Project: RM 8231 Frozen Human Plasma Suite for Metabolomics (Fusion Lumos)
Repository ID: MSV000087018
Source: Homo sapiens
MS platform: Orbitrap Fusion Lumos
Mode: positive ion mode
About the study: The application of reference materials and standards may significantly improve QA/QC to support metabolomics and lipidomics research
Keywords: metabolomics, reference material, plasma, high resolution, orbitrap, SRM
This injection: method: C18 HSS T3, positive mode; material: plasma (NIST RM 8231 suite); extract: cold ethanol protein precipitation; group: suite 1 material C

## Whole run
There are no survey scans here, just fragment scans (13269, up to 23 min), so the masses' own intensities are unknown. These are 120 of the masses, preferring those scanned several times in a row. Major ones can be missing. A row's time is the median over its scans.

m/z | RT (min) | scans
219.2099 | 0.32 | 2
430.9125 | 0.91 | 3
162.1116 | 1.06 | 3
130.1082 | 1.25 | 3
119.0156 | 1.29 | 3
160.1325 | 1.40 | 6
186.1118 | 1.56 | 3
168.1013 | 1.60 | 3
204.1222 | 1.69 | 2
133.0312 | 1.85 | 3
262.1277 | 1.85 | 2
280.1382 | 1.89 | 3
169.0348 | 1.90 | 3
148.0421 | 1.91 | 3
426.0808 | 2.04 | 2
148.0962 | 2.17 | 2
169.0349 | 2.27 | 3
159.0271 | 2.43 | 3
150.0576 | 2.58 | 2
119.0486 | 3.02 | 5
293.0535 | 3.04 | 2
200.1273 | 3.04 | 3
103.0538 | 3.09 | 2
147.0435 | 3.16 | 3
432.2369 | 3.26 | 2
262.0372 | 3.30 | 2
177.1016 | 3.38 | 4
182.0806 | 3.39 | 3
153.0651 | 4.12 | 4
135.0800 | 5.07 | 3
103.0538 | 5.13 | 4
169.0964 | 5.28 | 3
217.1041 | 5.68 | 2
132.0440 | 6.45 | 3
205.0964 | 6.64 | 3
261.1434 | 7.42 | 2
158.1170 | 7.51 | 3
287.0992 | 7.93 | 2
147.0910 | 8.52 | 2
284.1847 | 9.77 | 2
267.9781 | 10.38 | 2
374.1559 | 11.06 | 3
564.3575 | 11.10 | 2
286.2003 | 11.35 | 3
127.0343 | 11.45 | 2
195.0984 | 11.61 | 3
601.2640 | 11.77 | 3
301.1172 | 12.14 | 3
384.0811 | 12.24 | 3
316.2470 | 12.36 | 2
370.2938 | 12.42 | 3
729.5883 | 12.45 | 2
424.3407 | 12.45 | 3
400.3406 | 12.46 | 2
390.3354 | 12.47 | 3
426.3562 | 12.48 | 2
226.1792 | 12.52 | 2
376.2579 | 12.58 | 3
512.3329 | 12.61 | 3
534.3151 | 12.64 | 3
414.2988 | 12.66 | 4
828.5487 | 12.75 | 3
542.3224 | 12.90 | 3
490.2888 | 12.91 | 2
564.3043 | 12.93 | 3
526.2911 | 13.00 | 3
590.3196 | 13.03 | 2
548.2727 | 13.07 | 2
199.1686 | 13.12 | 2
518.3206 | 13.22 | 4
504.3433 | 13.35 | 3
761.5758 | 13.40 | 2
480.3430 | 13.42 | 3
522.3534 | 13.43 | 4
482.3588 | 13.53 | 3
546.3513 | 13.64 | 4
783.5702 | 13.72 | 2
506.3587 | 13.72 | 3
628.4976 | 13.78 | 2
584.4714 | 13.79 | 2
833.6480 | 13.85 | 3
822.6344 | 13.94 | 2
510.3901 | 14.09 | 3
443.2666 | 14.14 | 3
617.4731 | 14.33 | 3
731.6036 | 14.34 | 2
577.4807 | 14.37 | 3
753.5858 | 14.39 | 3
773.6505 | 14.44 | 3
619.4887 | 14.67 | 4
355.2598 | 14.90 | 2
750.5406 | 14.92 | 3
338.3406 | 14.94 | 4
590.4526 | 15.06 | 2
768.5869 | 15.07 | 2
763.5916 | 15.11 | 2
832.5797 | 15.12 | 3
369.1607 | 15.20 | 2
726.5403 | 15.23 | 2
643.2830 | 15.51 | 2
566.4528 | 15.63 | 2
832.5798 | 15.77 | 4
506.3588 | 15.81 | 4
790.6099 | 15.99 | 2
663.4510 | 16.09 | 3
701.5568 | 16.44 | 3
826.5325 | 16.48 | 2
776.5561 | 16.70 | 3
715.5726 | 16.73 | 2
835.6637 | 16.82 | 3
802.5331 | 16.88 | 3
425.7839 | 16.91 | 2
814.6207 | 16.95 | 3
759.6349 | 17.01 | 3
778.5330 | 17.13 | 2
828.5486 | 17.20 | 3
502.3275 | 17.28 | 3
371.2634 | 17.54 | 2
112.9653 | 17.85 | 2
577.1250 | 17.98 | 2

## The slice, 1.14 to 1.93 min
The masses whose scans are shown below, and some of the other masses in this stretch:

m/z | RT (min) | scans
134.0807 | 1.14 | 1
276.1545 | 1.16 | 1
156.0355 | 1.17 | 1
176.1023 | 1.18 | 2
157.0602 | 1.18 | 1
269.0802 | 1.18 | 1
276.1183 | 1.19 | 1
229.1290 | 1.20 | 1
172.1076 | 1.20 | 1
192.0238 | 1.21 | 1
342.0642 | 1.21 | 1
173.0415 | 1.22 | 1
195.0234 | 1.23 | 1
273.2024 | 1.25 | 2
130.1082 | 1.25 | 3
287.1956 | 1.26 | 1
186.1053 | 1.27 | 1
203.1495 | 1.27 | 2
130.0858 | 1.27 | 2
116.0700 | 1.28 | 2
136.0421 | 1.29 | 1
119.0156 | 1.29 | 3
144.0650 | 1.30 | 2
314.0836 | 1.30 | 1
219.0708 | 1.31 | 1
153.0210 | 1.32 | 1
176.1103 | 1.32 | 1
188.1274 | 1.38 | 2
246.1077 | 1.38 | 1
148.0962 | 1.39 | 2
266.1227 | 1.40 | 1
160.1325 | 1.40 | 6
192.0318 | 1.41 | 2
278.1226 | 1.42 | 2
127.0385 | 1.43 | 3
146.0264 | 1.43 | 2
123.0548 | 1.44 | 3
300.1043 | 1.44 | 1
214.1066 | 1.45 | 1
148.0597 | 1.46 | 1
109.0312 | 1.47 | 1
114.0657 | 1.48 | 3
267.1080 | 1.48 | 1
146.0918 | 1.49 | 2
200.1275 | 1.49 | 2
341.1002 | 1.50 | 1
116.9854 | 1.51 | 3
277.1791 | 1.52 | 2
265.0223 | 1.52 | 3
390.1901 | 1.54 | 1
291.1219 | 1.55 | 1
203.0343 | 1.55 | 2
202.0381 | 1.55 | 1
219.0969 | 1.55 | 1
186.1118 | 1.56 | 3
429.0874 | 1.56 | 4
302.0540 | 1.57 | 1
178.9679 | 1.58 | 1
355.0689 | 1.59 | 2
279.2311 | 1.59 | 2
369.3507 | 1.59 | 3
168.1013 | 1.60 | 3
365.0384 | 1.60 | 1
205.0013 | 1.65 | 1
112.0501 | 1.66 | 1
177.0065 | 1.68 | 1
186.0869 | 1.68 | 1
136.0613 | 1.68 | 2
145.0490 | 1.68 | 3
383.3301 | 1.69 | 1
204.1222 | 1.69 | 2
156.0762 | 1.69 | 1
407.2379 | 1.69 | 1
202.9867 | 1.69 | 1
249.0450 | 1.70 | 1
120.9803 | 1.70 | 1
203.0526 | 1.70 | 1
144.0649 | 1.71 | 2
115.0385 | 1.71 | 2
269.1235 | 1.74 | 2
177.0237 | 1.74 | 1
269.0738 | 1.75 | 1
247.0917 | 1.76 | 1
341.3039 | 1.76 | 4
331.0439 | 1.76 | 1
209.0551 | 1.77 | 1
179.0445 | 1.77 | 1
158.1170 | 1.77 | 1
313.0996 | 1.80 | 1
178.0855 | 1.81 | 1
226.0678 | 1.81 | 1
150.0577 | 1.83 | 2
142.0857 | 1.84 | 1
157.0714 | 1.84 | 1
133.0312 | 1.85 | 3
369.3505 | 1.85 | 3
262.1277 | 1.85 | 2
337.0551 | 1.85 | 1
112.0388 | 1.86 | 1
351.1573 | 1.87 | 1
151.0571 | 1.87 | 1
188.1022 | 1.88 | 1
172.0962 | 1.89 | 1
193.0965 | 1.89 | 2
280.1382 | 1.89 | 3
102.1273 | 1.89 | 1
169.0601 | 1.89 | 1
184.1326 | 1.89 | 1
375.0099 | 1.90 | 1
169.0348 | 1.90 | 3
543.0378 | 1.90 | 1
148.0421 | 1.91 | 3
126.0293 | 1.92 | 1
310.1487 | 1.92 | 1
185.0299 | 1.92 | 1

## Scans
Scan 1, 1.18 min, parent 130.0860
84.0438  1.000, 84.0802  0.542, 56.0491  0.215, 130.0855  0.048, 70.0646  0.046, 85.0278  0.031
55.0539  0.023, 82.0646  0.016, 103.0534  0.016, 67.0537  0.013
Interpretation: Level 3: related to the [M+H]+ ion of Glutamic acid gamma methyl ester, COC(=O)CCC(N)C(=O)O, with -O2 (-31.9898 Da). So [M+H]+ of C6H11NO2. The link is tentative.
Assigned peaks:
- 130.0855 C6H12NO2+ precursor
- 85.0278 C4H5O2+ (loss of C2H7N)
- 84.0802 C5H10N+ (loss of CH2O2)
- 84.0438 C4H6NO+ (loss of C2H6O)
- 70.0646 C4H8N+ (loss of C2H4O2)
- 67.0537 C5H7+ (loss of CH5NO2)
- 56.0491 C3H6N+ (loss of C3H6O2)

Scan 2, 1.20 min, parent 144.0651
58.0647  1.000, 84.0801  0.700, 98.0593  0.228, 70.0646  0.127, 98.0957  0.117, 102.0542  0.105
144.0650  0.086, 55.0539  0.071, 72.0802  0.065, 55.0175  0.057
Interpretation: Ion formula C6H10NO3+; adduct and structure open. Estimated probability 1.00.
Assigned peaks:
- 144.0650 C6H10NO3+ precursor
- 102.0542 C4H8NO2+ (loss of C2H2O)
- 98.0593 C5H8NO+ (loss of CH2O2)
- 72.0802 C4H10N+ (loss of C2O3)
- 70.0646 C4H8N+ (loss of C2H2O3)
- 58.0647 C3H8N+ (loss of C3H2O3)
- 55.0539 C4H7+ (loss of C2H3NO3)
- 55.0175 C3H3O+ (loss of C3H7NO2)

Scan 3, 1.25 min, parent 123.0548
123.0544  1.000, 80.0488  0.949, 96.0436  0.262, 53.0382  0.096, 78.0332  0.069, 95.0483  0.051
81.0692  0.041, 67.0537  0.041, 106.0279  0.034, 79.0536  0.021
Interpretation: Nicotinamide, C6H6N2O, [M+H]+, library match (level 2). SMILES NC(=O)c1cccnc1. Compound class: Pyridines and derivatives.
Assigned peaks:
- 123.0544 C6H7N2O+ precursor
- 106.0279 C6H4NO+ (loss of NH3)
- 96.0436 C5H6NO+ (loss of HCN)
- 80.0488 C5H6N+ (loss of HNCO)
- 78.0332 C5H4N+ (loss of CH3NO)
- 53.0382 C4H5+ (loss of C2H2N2O)

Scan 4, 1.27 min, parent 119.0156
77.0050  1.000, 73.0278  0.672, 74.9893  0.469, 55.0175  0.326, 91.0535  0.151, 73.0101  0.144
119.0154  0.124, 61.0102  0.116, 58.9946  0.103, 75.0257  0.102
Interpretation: Ion formula C4H7O2S+; adduct and structure open. This ion alone may not settle the call. Estimated probability 0.95.
Assigned peaks:
- 119.0154 C4H7O2S+ precursor
- 77.0050 C2H5OS+ (loss of C2H2O)
- 75.0257 C3H7S+ (loss of CO2)
- 74.9893 C2H3OS+ (loss of C2H4O)
- 73.0278 C3H5O2+ (loss of CH2S)
- 73.0101 C3H5S+ (loss of CH2O2)
- 61.0102 C2H5S+ (loss of C2H2O2)
- 58.9946 C2H3S+ (loss of C2H4O2)
- 55.0175 C3H3O+ (loss of CH4OS)

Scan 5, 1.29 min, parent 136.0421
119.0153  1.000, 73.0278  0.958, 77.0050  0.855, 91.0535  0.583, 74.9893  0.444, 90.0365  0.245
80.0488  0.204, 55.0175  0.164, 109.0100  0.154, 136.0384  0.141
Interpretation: [M+H]+ of C4H9NO2S; best candidate, uncertain: Methylcysteine, CSCC(N)C(=O)O. Estimated probability 0.59.
Assigned peaks:
- 119.0153 C4H7O2S+ (loss of NH3)
- 90.0365 C3H8NS+ (loss of CH2O2)
- 77.0050 C2H5OS+ (loss of C2H5NO)
- 74.9893 C2H3OS+ (loss of C2H7NO)
- 73.0278 C3H5O2+ (loss of CH5NS)
- 55.0175 C3H3O+
Possible structures for C4H9NO2S [M+H]+ (probability):
- Methylcysteine, CSCC(N)C(=O)O 0.59
- none of these 0.41

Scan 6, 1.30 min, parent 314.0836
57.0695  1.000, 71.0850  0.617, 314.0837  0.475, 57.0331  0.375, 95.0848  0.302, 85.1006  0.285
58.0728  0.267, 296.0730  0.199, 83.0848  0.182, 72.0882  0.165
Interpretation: Ion formula C11H17NNaO8+; adduct and structure open. This ion alone may not settle the call. Estimated probability 0.94.
Assigned peaks:
- 314.0837 C11H17NNaO8+ precursor
- 95.0848 C7H11+
- 85.1006 C6H13+
- 83.0848 C6H11+
- 71.0850 C5H11+
- 57.0695 C4H9+
- 57.0331 C3H5O+

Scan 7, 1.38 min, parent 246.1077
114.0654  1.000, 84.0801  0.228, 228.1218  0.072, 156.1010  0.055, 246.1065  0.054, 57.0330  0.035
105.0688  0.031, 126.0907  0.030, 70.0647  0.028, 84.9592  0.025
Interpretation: Likely formula C9H15N3O5 ([M+H]+, ion C9H16N3O5+). Estimated probability 0.88.
Assigned peaks:
- 246.1065 C9H16N3O5+ precursor
- 156.1010 C8H14NO2+ (loss of CH2N2O3)
- 114.0654 C4H8N3O+
- 84.0801 C5H10N+

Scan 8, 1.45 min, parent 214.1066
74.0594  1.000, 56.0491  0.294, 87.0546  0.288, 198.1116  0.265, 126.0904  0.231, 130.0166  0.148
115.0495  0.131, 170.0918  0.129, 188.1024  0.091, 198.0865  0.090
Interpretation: Ion formula C10H16NO4+; adduct and structure open. Estimated probability 0.93.
Assigned peaks:
- 126.0904 C7H12NO+ (loss of C3H4O3)
- 74.0594 C3H8NO+
- 56.0491 C3H6N+

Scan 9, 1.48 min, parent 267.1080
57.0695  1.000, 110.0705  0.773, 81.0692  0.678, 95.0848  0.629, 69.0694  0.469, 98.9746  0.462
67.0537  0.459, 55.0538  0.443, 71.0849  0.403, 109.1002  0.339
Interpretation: Likely formula C11H14N4O4 ([M+H]+, ion C11H15N4O4+). Estimated probability 0.73. Likely class: Carboxylic acids and derivatives.
Assigned peaks:
- 110.0705 C5H8N3+
- 109.1002 C8H13+
- 95.0848 C7H11+
- 81.0692 C6H9+
- 71.0849 C5H11+
- 69.0694 C5H9+
- 67.0537 C5H7+
- 57.0695 C4H9+
- 55.0538 C4H7+
Possible structures for C11H14N4O4 [M+H]+ (probability):
- O=C1CCC(C(=O)NC(Cc2cnc[nH]2)C(=O)O)N1 0.10
- none of these 0.90

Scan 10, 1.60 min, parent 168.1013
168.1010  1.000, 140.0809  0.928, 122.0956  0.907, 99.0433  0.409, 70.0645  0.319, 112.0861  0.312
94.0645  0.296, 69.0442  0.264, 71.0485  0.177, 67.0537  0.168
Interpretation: Ion formula C9H14NO2+; adduct and structure open. Estimated probability 0.97.
Assigned peaks:
- 168.1010 C9H14NO2+ precursor
- 122.0956 C8H12N+ (loss of CH2O2)
- 99.0433 C5H7O2+ (loss of C4H7N)
- 94.0645 C6H8N+ (loss of C3H6O2)
- 71.0485 C4H7O+ (loss of C5H7NO)
- 70.0645 C4H8N+ (loss of C5H6O2)
- 67.0537 C5H7+

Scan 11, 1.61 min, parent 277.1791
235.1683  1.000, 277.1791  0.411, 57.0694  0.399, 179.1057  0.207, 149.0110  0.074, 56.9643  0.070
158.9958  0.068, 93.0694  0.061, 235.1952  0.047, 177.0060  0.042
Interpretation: Likely formula C17H24O3 ([M+H]+, ion C17H25O3+). Estimated probability 0.78.
Assigned peaks:
- 277.1791 C17H25O3+ precursor
- 235.1683 C15H23O2+ (loss of C2H2O)
- 179.1057 C11H15O2+ (loss of C6H10O)
- 93.0694 C7H9+
- 57.0694 C4H9+
Possible structures for C17H24O3 [M+H]+ (probability):
- (2,6-ditert-butyl-4-formylphenyl) acetate, CC(=O)Oc1c(C(C)(C)C)cc(C=O)cc1C(C)(C)C 0.28
- (2,4-ditert-butyl-6-formylphenyl) acetate, CC(=O)Oc1c(C=O)cc(C(C)(C)C)cc1C(C)(C)C 0.05
- (3,6-ditert-butyl-2-formylphenyl) acetate, CC(=O)Oc1c(C(C)(C)C)ccc(C(C)(C)C)c1C=O 0.03
- CC(=O)OC=C1C=C(C(C)(C)C)C(=O)C(C(C)(C)C)=C1 0.03
- none of these 0.61

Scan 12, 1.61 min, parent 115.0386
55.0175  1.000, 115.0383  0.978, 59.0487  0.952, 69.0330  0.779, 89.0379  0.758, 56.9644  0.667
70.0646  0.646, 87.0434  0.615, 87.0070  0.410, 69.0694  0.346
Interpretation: Precursor loses CO to 87.0434, C2H4 to 87.0070, CH2O2 to 69.0330, C2H4O2 to 55.0175. Fragments with one fitting formula: 87.0434 C4H7O2+, 87.0070 C3H3O3+, 69.0330 C4H5O+, 59.0487 C3H7O+, 55.0175 C3H3O+. No formula scored well. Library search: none.

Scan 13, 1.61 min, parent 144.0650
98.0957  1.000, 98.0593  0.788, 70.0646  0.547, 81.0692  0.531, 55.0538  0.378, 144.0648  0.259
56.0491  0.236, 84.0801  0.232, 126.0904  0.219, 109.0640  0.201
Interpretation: Ion formula C6H10NO3+; adduct and structure open. Estimated probability 0.95.
Assigned peaks:
- 144.0648 C6H10NO3+ precursor
- 98.0593 C5H8NO+ (loss of CH2O2)
- 70.0646 C4H8N+ (loss of C2H2O3)
- 56.0491 C3H6N+ (loss of C3H4O3)
- 55.0538 C4H7+ (loss of C2H3NO3)

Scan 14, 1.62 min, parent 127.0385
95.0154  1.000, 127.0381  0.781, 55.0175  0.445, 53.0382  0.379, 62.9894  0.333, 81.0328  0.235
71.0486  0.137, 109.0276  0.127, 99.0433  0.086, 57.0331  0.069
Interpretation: Ion formula C6H7O3+; adduct and structure open.

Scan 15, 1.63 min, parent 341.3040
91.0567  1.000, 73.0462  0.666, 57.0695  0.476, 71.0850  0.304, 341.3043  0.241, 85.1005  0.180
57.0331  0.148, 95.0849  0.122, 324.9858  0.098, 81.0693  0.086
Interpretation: Ion formula C21H41O3+; adduct and structure open. Much of the strong signal is not assigned to this ion.

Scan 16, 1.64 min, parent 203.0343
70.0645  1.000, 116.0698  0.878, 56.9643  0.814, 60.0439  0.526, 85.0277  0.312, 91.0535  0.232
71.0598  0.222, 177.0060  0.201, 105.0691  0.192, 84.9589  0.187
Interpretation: Fragments with one fitting formula: 71.0598 C3H7N2+, 70.0645 C4H8N+, 60.0439 C2H6NO+. Often a marker: 70.0645 (proline immonium); isomers are possible. No formula scored well. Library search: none.

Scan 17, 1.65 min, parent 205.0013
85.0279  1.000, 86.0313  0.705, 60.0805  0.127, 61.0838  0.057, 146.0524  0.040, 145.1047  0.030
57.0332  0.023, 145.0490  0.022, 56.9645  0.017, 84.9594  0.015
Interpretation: Probably not a sample metabolite as such: calcium adduct ion, CaC5H9O6+. A better scan would help confirm this. Estimated probability 0.77.

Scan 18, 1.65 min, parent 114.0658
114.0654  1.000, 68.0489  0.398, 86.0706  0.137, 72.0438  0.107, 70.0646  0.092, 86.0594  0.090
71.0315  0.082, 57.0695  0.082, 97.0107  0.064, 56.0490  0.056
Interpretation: Likely formula C4H7N3O ([M+H]+, ion C4H8N3O+).

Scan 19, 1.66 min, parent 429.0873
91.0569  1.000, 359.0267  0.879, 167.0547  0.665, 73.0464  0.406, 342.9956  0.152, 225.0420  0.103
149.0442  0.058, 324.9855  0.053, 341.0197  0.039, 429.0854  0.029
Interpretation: Likely siloxane background ion. Estimated probability 0.95.

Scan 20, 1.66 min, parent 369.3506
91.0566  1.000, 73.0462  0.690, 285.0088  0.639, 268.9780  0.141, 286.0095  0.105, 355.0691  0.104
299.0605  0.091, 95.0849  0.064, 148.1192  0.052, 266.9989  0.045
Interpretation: Likely siloxane background ion. Estimated probability 0.95.

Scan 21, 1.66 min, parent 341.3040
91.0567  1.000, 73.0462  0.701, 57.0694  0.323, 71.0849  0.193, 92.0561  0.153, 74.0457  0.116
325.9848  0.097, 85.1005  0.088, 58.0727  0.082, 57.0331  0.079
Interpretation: Ion formula C21H41O3+; adduct and structure open. A better scan would help confirm this. Much of the strong signal is not assigned to this ion.

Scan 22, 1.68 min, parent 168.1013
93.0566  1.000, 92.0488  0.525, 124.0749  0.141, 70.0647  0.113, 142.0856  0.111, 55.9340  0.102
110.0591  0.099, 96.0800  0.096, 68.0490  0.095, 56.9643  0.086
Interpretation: Likely formula C9H13NO2 ([M+H]+, ion C9H14NO2+). Estimated probability 0.75.
Assigned peaks:
- 142.0856 C7H12NO2+ (loss of C2H2)
- 124.0749 C7H10NO+ (loss of C2H4O)
- 110.0591 C6H8NO+ (loss of C3H6O)
- 96.0800 C6H10N+ (loss of C3H4O2)
- 93.0566 C6H7N+•
- 92.0488 C6H6N+ (loss of C3H8O2)
- 70.0647 C4H8N+ (loss of C5H6O2)
- 68.0490 C4H6N+

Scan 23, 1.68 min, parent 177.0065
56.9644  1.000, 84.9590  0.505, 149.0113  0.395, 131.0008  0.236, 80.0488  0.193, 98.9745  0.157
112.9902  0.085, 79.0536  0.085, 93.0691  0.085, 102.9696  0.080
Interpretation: Probably not a sample metabolite as such: calcium adduct ion, CaC4H9O5+. Estimated probability 0.90.

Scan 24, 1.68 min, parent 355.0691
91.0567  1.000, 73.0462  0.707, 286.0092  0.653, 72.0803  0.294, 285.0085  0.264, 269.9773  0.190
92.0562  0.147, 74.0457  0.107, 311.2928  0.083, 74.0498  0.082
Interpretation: Fragments with one fitting formula: 72.0803 C4H10N+. No formula scored well. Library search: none.

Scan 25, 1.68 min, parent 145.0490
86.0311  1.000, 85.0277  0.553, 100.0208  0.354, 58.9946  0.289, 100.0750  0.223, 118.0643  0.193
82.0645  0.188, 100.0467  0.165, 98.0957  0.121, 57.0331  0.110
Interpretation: Ion formula C6H9O4+; adduct and structure open. Much of the strong signal is not assigned to this ion.

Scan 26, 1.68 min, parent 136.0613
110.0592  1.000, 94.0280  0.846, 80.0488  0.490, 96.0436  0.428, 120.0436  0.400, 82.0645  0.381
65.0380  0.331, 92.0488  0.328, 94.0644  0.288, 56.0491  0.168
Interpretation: Best ion formula, uncertain: C5H6N5+. A better scan would help confirm this.

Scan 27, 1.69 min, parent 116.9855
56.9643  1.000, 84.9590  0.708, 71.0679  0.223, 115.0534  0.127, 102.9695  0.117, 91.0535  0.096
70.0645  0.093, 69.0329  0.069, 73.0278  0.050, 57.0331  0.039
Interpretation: Likely inorganic or metal-containing ion. Estimated probability 0.80.

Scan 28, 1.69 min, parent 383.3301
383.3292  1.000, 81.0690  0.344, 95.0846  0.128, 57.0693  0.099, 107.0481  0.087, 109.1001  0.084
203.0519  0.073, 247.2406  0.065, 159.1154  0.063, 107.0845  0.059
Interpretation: [M+H]+ of C27H42O; a weak lead is 3,5-cholestadien-7-one, CC(C)CCCC(C)C1CCC2C3C(=O)C=C4C=CCCC4(C)C3CCC12C or something close to it. Estimated probability 0.51. Likely class: Steroids and steroid derivatives.
Assigned peaks:
- 383.3292 C27H43O+ precursor
- 247.2406 C18H31+
- 159.1154 C12H15+
- 109.1001 C8H13+
- 107.0845 C8H11+
- 107.0481 C7H7O+
- 95.0846 C7H11+
- 81.0690 C6H9+
- 57.0693 C4H9+
Possible structures for C27H42O [M+H]+ (probability):
- 3,5-cholestadien-7-one, CC(C)CCCC(C)C1CCC2C3C(=O)C=C4C=CCCC4(C)C3CCC12C 0.41
- CC(C)CCCC(C)C1CCC2C3=CC=C4CC(=O)CCC4(C)C3CCC21C 0.20
- CC(C)CCCC(C)C1CCC2C3=CC(=O)C4CC=CCC4(C)C3CCC21C 0.06
- none of these 0.33

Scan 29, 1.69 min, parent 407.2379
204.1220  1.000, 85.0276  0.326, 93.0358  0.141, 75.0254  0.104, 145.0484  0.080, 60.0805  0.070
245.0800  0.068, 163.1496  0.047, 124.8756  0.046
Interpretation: Ion formula C18H35N2O8+; adduct and structure open. Estimated probability 0.98.
Assigned peaks:
- 204.1220 C9H18NO4+
- 145.0484 C6H9O4+
- 85.0276 C4H5O2+
- 60.0805 C3H10N+

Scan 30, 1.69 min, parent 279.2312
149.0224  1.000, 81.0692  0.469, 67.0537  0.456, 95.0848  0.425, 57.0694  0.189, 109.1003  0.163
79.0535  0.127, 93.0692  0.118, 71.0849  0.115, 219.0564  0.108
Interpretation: Ion formula C18H31O2+; adduct and structure open. Estimated probability 1.00. Likely class: Fatty Acyls.
Assigned peaks:
- 109.1003 C8H13+
- 95.0848 C7H11+
- 93.0692 C7H9+
- 81.0692 C6H9+
- 79.0535 C6H7+
- 71.0849 C5H11+
- 67.0537 C5H7+
- 57.0694 C4H9+

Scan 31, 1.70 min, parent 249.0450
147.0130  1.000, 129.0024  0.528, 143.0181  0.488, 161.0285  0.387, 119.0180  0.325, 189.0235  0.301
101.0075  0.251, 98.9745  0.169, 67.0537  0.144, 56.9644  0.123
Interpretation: Precursor loses C2H4O2 to 189.0235. No formula scored well. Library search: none.

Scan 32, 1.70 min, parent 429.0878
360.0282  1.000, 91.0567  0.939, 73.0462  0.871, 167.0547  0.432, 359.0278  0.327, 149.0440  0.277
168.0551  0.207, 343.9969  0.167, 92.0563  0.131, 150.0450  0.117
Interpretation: Likely siloxane background ion. A better scan would help confirm this. Estimated probability 0.93.

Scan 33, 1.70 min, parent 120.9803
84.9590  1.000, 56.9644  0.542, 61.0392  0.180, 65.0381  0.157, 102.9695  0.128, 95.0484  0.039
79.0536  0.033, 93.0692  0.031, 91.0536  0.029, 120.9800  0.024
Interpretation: Probably not a sample metabolite as such: calcium adduct ion, CaCH5O4+. Estimated probability 0.56.

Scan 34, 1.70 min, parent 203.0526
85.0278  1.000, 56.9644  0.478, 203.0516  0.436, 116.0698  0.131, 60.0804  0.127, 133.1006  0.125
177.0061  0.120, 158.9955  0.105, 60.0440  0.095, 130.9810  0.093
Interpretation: Best ion formula, uncertain: C6H12NaO6+. A better scan would help confirm this.

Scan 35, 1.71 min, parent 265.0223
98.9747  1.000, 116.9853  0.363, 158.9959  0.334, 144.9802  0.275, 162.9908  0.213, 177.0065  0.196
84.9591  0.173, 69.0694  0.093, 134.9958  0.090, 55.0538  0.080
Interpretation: Probably not a sample metabolite as such: calcium adduct ion, CaC7H13O8+. A better scan would help confirm this. Estimated probability 0.90.

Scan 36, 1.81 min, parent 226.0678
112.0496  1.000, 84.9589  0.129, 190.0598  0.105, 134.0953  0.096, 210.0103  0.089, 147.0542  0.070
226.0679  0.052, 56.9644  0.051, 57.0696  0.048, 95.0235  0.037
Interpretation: Ion formula C8H13NNaO5+; adduct and structure open. This ion alone may not settle the call. Estimated probability 0.93.
Assigned peaks:
- 226.0679 C8H13NNaO5+ precursor
- 57.0696 C4H9+

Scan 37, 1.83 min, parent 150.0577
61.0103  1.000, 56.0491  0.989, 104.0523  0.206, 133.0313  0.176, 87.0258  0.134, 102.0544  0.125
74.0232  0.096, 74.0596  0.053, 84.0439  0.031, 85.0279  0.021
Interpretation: [M+H]+ of Methionine (C5H11NO2S); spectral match. CSCCC(N)C(=O)O. Belongs to Organic acids and derivatives / Carboxylic acids and derivatives.
Assigned peaks:
- 133.0313 C5H9O2S+ (loss of NH3)
- 104.0523 C4H10NS+ (loss of CH2O2)
- 102.0544 C4H8NO2+ (loss of CH4S)
- 87.0258 C4H7S+ (loss of CH5NO2)
- 85.0279 C4H5O2+
- 84.0439 C4H6NO+
- 74.0596 C3H8NO+ (loss of C2H4OS)
- 74.0232 C2H4NO2+ (loss of C3H8S)
- 61.0103 C2H5S+ (loss of C3H7NO2)
- 56.0491 C3H6N+ (loss of C2H6O2S)

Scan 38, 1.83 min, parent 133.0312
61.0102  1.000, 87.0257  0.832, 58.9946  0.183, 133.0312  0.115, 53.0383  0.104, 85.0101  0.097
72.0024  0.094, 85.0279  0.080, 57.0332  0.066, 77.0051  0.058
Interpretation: Elutes with scan 37, and together they fit one molecule, C5H11NO2S, as [M+H]+ there and [M+H-NH3]+ here. So this ion is probably C5H9O2S+.
Assigned peaks:
- 133.0312 C5H9O2S+ precursor
- 87.0257 C4H7S+ (loss of CH2O2)
- 85.0279 C4H5O2+ (loss of CH4S)
- 85.0101 C4H5S+ (loss of CH4O2)
- 77.0051 C2H5OS+ (loss of C3H4O)
- 61.0102 C2H5S+ (loss of C3H4O2)
- 58.9946 C2H3S+ (loss of C3H6O2)
- 57.0332 C3H5O+ (loss of C2H4OS)
- 53.0383 C4H5+ (loss of CH4O2S)

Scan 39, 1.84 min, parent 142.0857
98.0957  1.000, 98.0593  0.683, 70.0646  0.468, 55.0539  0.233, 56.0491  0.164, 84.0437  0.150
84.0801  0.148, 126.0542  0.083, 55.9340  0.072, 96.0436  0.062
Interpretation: Ion formula C7H12NO2+; adduct and structure open. May be an in-source fragment. Estimated probability 0.94.
Assigned peaks:
- 126.0542 C6H8NO2+ (loss of CH4)
- 98.0957 C6H12N+ (loss of CO2)
- 98.0593 C5H8NO+ (loss of C2H4O)
- 96.0436 C5H6NO+ (loss of C2H6O)
- 84.0801 C5H10N+ (loss of C2H2O2)
- 84.0437 C4H6NO+ (loss of C3H6O)
- 70.0646 C4H8N+ (loss of C3H4O2)
- 56.0491 C3H6N+ (loss of C4H6O2)
- 55.0539 C4H7+ (loss of C3H5NO2)

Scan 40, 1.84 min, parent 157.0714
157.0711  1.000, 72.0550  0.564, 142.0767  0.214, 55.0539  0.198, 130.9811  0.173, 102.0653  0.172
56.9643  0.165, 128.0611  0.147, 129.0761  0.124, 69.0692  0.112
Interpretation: Likely formula C5H8N4O2 ([M+H]+, ion C5H9N4O2+). Estimated probability 0.99.
Assigned peaks:
- 157.0711 C5H9N4O2+ precursor
- 129.0761 C4H9N4O+ (loss of CO)
- 102.0653 C3H8N3O+ (loss of C2HNO)
Possible structures for C5H8N4O2 [M+H]+ (probability):
- 5,6-diamino-3-methyl-1H-pyrimidine-2,4-dione, Cn1c(=O)[nH]c(N)c(N)c1=O 0.14
- none of these 0.86

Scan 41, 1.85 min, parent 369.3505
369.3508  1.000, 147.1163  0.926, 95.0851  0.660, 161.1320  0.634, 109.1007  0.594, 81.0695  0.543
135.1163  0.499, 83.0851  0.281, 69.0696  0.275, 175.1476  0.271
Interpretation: Ion formula C27H45+; adduct and structure open. Estimated probability 1.00. Likely class: Steroids and steroid derivatives.
Assigned peaks:
- 369.3508 C27H45+ precursor
- 175.1476 C13H19+
- 161.1320 C12H17+
- 147.1163 C11H15+
- 135.1163 C10H15+
- 109.1007 C8H13+
- 95.0851 C7H11+
- 83.0851 C6H11+
- 81.0695 C6H9+
- 69.0696 C5H9+
Possible structures (probability):
- Cholestan-3-One, CC(C)CCCC(C)C1CCC2C3CCC4CC(=O)CCC4(C)C3CCC12C as [M+H-H2O]+ 0.18
- 5-beta-cholestan-3-beta,6-beta-diol, CC(C)CCCC(C)C1CCC2C3CC(O)C4CC(O)CCC4(C)C3CCC12C as [M+H-2H2O]+ 0.07
- 5beta-cholestane-3alpha,7alpha-diol, CC(C)CCCC(C)C1CCC2C3C(O)CC4CC(O)CCC4(C)C3CCC12C as [M+H-2H2O]+ 0.06
- 5alpha-Hydroxycholesterol, CC(C)CCCC(C)C1CCC2C3CCC4(O)CC(O)CCC4(C)C3CCC12C as [M+H-2H2O]+ 0.06
- CC(C)CCCC(C)C1CCC2C3CCC4CC(O)CC(O)C4(C)C3CCC12C as [M+H-2H2O]+ 0.05
- none of these 0.58

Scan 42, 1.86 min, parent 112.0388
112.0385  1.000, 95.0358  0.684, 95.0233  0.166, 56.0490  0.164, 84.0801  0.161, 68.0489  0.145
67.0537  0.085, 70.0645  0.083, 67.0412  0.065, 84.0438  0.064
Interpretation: Likely formula C5H5NO2 ([M+H]+, ion C5H6NO2+). Estimated probability 0.94.
Assigned peaks:
- 112.0385 C5H6NO2+ precursor
- 95.0358 C5H5NO+•
- 84.0438 C4H6NO+ (loss of CO)
- 68.0489 C4H6N+ (loss of CO2)
- 56.0490 C3H6N+ (loss of C2O2)
Possible structures for C5H5NO2 [M+H]+ (probability):
- (NE)-N-(furan-2-ylmethylidene)hydroxylamine, ON=Cc1ccco1 0.06
- 1-oxido-1H-pyridin-1-ium-4-one, O=C1C=C[NH+]([O-])C=C1 0.06
- N-pyran-4-ylidenehydroxylamine, ON=c1ccocc1 0.05
- none of these 0.83

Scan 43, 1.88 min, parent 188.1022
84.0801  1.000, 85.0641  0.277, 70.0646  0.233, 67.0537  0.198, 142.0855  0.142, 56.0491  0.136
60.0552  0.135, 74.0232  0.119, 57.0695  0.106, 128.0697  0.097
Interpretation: Ion formula C7H14N3O3+; adduct and structure open. Estimated probability 0.95.
Assigned peaks:
- 128.0697 C6H10NO2+ (loss of CH4N2O)
- 85.0641 C5H9O+
- 84.0801 C5H10N+
- 74.0232 C2H4NO2+
- 70.0646 C4H8N+
- 67.0537 C5H7+
- 57.0695 C4H9+
- 56.0491 C3H6N+

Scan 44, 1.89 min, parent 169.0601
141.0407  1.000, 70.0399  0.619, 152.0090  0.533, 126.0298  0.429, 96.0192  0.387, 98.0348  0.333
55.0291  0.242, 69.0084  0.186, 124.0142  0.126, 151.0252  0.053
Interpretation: Likely formula C7H8N2O3 ([M+H]+, ion C7H9N2O3+). Estimated probability 0.93.
Assigned peaks:
- 141.0407 C6H7NO3+•
- 126.0298 C6H6O3+•
- 124.0142 C6H4O3+•
- 96.0192 C5H4O2+•
- 69.0084 C2HN2O+
- 55.0291 C2H3N2+

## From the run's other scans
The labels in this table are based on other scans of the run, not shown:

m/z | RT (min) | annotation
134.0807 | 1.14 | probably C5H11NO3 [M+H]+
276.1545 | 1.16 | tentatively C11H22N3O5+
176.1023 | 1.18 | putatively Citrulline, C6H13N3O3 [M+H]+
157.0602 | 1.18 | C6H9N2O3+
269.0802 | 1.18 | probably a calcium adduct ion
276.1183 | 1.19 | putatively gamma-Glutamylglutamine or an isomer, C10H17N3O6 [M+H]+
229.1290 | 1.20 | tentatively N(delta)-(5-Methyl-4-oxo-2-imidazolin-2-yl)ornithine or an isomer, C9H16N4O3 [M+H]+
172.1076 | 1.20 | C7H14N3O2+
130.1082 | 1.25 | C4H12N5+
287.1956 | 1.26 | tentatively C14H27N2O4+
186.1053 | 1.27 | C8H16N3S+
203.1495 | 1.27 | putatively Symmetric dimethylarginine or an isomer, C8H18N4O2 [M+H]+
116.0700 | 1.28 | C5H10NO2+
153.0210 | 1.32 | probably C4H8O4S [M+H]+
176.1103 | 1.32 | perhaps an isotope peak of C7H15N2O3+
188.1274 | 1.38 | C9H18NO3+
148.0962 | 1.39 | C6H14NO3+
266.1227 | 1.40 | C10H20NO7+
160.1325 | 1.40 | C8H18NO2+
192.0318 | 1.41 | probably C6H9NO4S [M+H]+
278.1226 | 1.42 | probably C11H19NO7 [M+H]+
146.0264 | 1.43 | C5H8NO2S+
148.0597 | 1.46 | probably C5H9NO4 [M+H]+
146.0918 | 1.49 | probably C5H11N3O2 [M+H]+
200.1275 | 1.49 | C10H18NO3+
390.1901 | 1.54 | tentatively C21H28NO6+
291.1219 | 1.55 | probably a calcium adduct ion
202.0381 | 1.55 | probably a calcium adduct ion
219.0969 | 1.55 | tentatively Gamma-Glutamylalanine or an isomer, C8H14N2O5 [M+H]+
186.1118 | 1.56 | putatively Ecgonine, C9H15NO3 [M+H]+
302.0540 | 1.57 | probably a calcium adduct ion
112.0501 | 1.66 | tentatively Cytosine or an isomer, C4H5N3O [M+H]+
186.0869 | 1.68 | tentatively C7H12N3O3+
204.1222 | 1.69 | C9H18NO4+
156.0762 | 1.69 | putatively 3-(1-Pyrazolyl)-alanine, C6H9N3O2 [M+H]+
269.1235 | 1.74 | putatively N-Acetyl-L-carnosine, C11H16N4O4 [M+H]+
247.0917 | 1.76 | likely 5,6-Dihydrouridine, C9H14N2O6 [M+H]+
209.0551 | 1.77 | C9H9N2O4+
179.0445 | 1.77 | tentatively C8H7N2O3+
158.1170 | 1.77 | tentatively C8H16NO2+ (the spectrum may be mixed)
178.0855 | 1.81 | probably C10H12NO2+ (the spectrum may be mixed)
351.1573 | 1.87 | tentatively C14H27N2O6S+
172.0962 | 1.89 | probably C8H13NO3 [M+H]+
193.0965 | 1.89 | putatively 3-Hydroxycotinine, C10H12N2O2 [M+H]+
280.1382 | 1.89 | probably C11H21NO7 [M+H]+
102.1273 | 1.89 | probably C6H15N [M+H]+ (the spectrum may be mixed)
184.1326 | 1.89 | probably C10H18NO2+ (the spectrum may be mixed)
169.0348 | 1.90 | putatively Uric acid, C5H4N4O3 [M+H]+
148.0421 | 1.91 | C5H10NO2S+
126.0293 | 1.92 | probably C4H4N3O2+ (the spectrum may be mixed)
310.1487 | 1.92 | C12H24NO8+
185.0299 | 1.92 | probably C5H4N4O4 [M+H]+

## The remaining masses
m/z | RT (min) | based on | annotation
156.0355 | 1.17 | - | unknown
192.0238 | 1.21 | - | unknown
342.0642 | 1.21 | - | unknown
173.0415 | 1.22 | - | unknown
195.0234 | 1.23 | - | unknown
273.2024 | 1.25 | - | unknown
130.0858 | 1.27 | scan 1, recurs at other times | probably C6H11NO2 [M+H]+ (perhaps background, or a peak's tail)
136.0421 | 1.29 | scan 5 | tentatively Methylcysteine, C4H9NO2S [M+H]+
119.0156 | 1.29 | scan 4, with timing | probably [M+H-NH3]+ of the molecule that gives 136.0421 (tentatively Methylcysteine)
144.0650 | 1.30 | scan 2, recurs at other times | C6H10NO3+ (perhaps background, or a peak's tail)
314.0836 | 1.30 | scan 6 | probably C11H17NNaO8+
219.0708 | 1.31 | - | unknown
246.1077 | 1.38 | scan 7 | probably C9H15N3O5 [M+H]+
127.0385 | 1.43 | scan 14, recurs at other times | probably C6H7O3+ (perhaps background, or a peak's tail)
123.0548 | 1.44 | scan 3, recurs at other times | putatively Nicotinamide, C6H6N2O [M+H]+ (perhaps background, or a peak's tail)
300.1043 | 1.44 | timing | probably [M+Na]+ of the molecule that gives 278.1226 (C11H19NO7)
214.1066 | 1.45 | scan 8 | C10H16NO4+
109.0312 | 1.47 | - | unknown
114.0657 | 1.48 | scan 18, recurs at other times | probably C4H7N3O [M+H]+ (perhaps background, or a peak's tail)
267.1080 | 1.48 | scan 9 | probably C11H14N4O4 [M+H]+
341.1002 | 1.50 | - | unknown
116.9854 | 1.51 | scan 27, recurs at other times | probably an inorganic or metal-containing ion (perhaps background, or a peak's tail)
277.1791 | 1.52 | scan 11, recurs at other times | probably C17H24O3 [M+H]+ (perhaps background, or a peak's tail)
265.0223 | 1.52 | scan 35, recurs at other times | probably a calcium adduct ion (perhaps background, or a peak's tail)
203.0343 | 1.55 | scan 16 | unknown
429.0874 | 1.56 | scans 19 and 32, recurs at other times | probably a siloxane background ion (perhaps background, or a peak's tail)
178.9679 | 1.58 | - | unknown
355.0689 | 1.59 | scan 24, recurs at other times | unknown (perhaps background, or a peak's tail)
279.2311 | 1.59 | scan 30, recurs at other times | C18H31O2+ (perhaps background, or a peak's tail)
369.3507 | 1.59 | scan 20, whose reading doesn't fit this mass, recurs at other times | unknown (perhaps background, or a peak's tail)
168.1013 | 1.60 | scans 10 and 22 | probably C9H13NO2 [M+H]+
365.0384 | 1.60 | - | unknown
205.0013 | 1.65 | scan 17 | probably a calcium adduct ion
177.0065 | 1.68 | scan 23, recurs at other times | probably a calcium adduct ion (perhaps background, or a peak's tail)
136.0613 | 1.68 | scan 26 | tentatively C5H6N5+
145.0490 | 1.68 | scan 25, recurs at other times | probably C6H9O4+ (the spectrum may be mixed) (perhaps background, or a peak's tail)
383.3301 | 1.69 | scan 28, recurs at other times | tentatively 3,5-cholestadien-7-one or an isomer, C27H42O [M+H]+ (perhaps background, or a peak's tail)
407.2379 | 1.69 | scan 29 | C18H35N2O8+
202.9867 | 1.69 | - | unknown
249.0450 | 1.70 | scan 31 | unknown
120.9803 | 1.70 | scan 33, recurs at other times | probably a calcium adduct ion (perhaps background, or a peak's tail)
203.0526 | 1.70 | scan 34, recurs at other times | tentatively C6H12NaO6+ (perhaps background, or a peak's tail)
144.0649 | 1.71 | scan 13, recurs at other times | C6H10NO3+ (perhaps background, or a peak's tail)
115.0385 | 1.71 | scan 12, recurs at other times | unknown (perhaps background, or a peak's tail)
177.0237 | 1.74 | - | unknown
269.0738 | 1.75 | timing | probably [M+Na]+ of the molecule that gives 247.0917 (likely 5,6-Dihydrouridine)
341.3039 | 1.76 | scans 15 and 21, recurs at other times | probably C21H41O3+ (the spectrum may be mixed) (perhaps background, or a peak's tail)
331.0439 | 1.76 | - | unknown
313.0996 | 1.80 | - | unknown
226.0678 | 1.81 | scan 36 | probably C8H13NNaO5+
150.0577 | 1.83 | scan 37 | putatively Methionine, C5H11NO2S [M+H]+
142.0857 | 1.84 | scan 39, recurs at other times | C7H12NO2+ (perhaps background, or a peak's tail)
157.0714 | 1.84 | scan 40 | probably C5H8N4O2 [M+H]+
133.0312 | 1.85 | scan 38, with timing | probably [M+H-NH3]+ of the molecule that gives 150.0577 (putatively Methionine)
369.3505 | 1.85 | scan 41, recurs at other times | C27H45+ (perhaps background, or a peak's tail)
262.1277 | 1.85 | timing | probably [M+H-H2O]+ of the molecule that gives 280.1382 (C11H21NO7)
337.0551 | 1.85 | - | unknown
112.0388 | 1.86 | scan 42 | probably C5H5NO2 [M+H]+
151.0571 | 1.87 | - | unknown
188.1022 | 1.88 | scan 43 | C7H14N3O3+
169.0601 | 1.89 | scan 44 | probably C7H8N2O3 [M+H]+
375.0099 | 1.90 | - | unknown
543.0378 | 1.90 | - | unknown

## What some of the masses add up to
- At 1.29 min, 2 masses probably come from one molecule, tentatively Methylcysteine (C4H9NO2S): 136.0421 [M+H]+ and 119.0156 [M+H-NH3]+.
- At 1.42 min, 2 masses probably come from one molecule, C11H19NO7: 278.1226 [M+H]+ and 300.1043 [M+Na]+.
- At 1.76 min, 2 masses probably come from one molecule, likely 5,6-Dihydrouridine (C9H14N2O6): 247.0917 [M+H]+ and 269.0738 [M+Na]+.
- At 1.83 min, 2 masses probably come from one molecule, putatively Methionine (C5H11NO2S): 150.0577 [M+H]+ and 133.0312 [M+H-NH3]+.
- At 1.89 min, 2 masses probably come from one molecule, C11H21NO7: 280.1382 [M+H]+ and 262.1277 [M+H-H2O]+.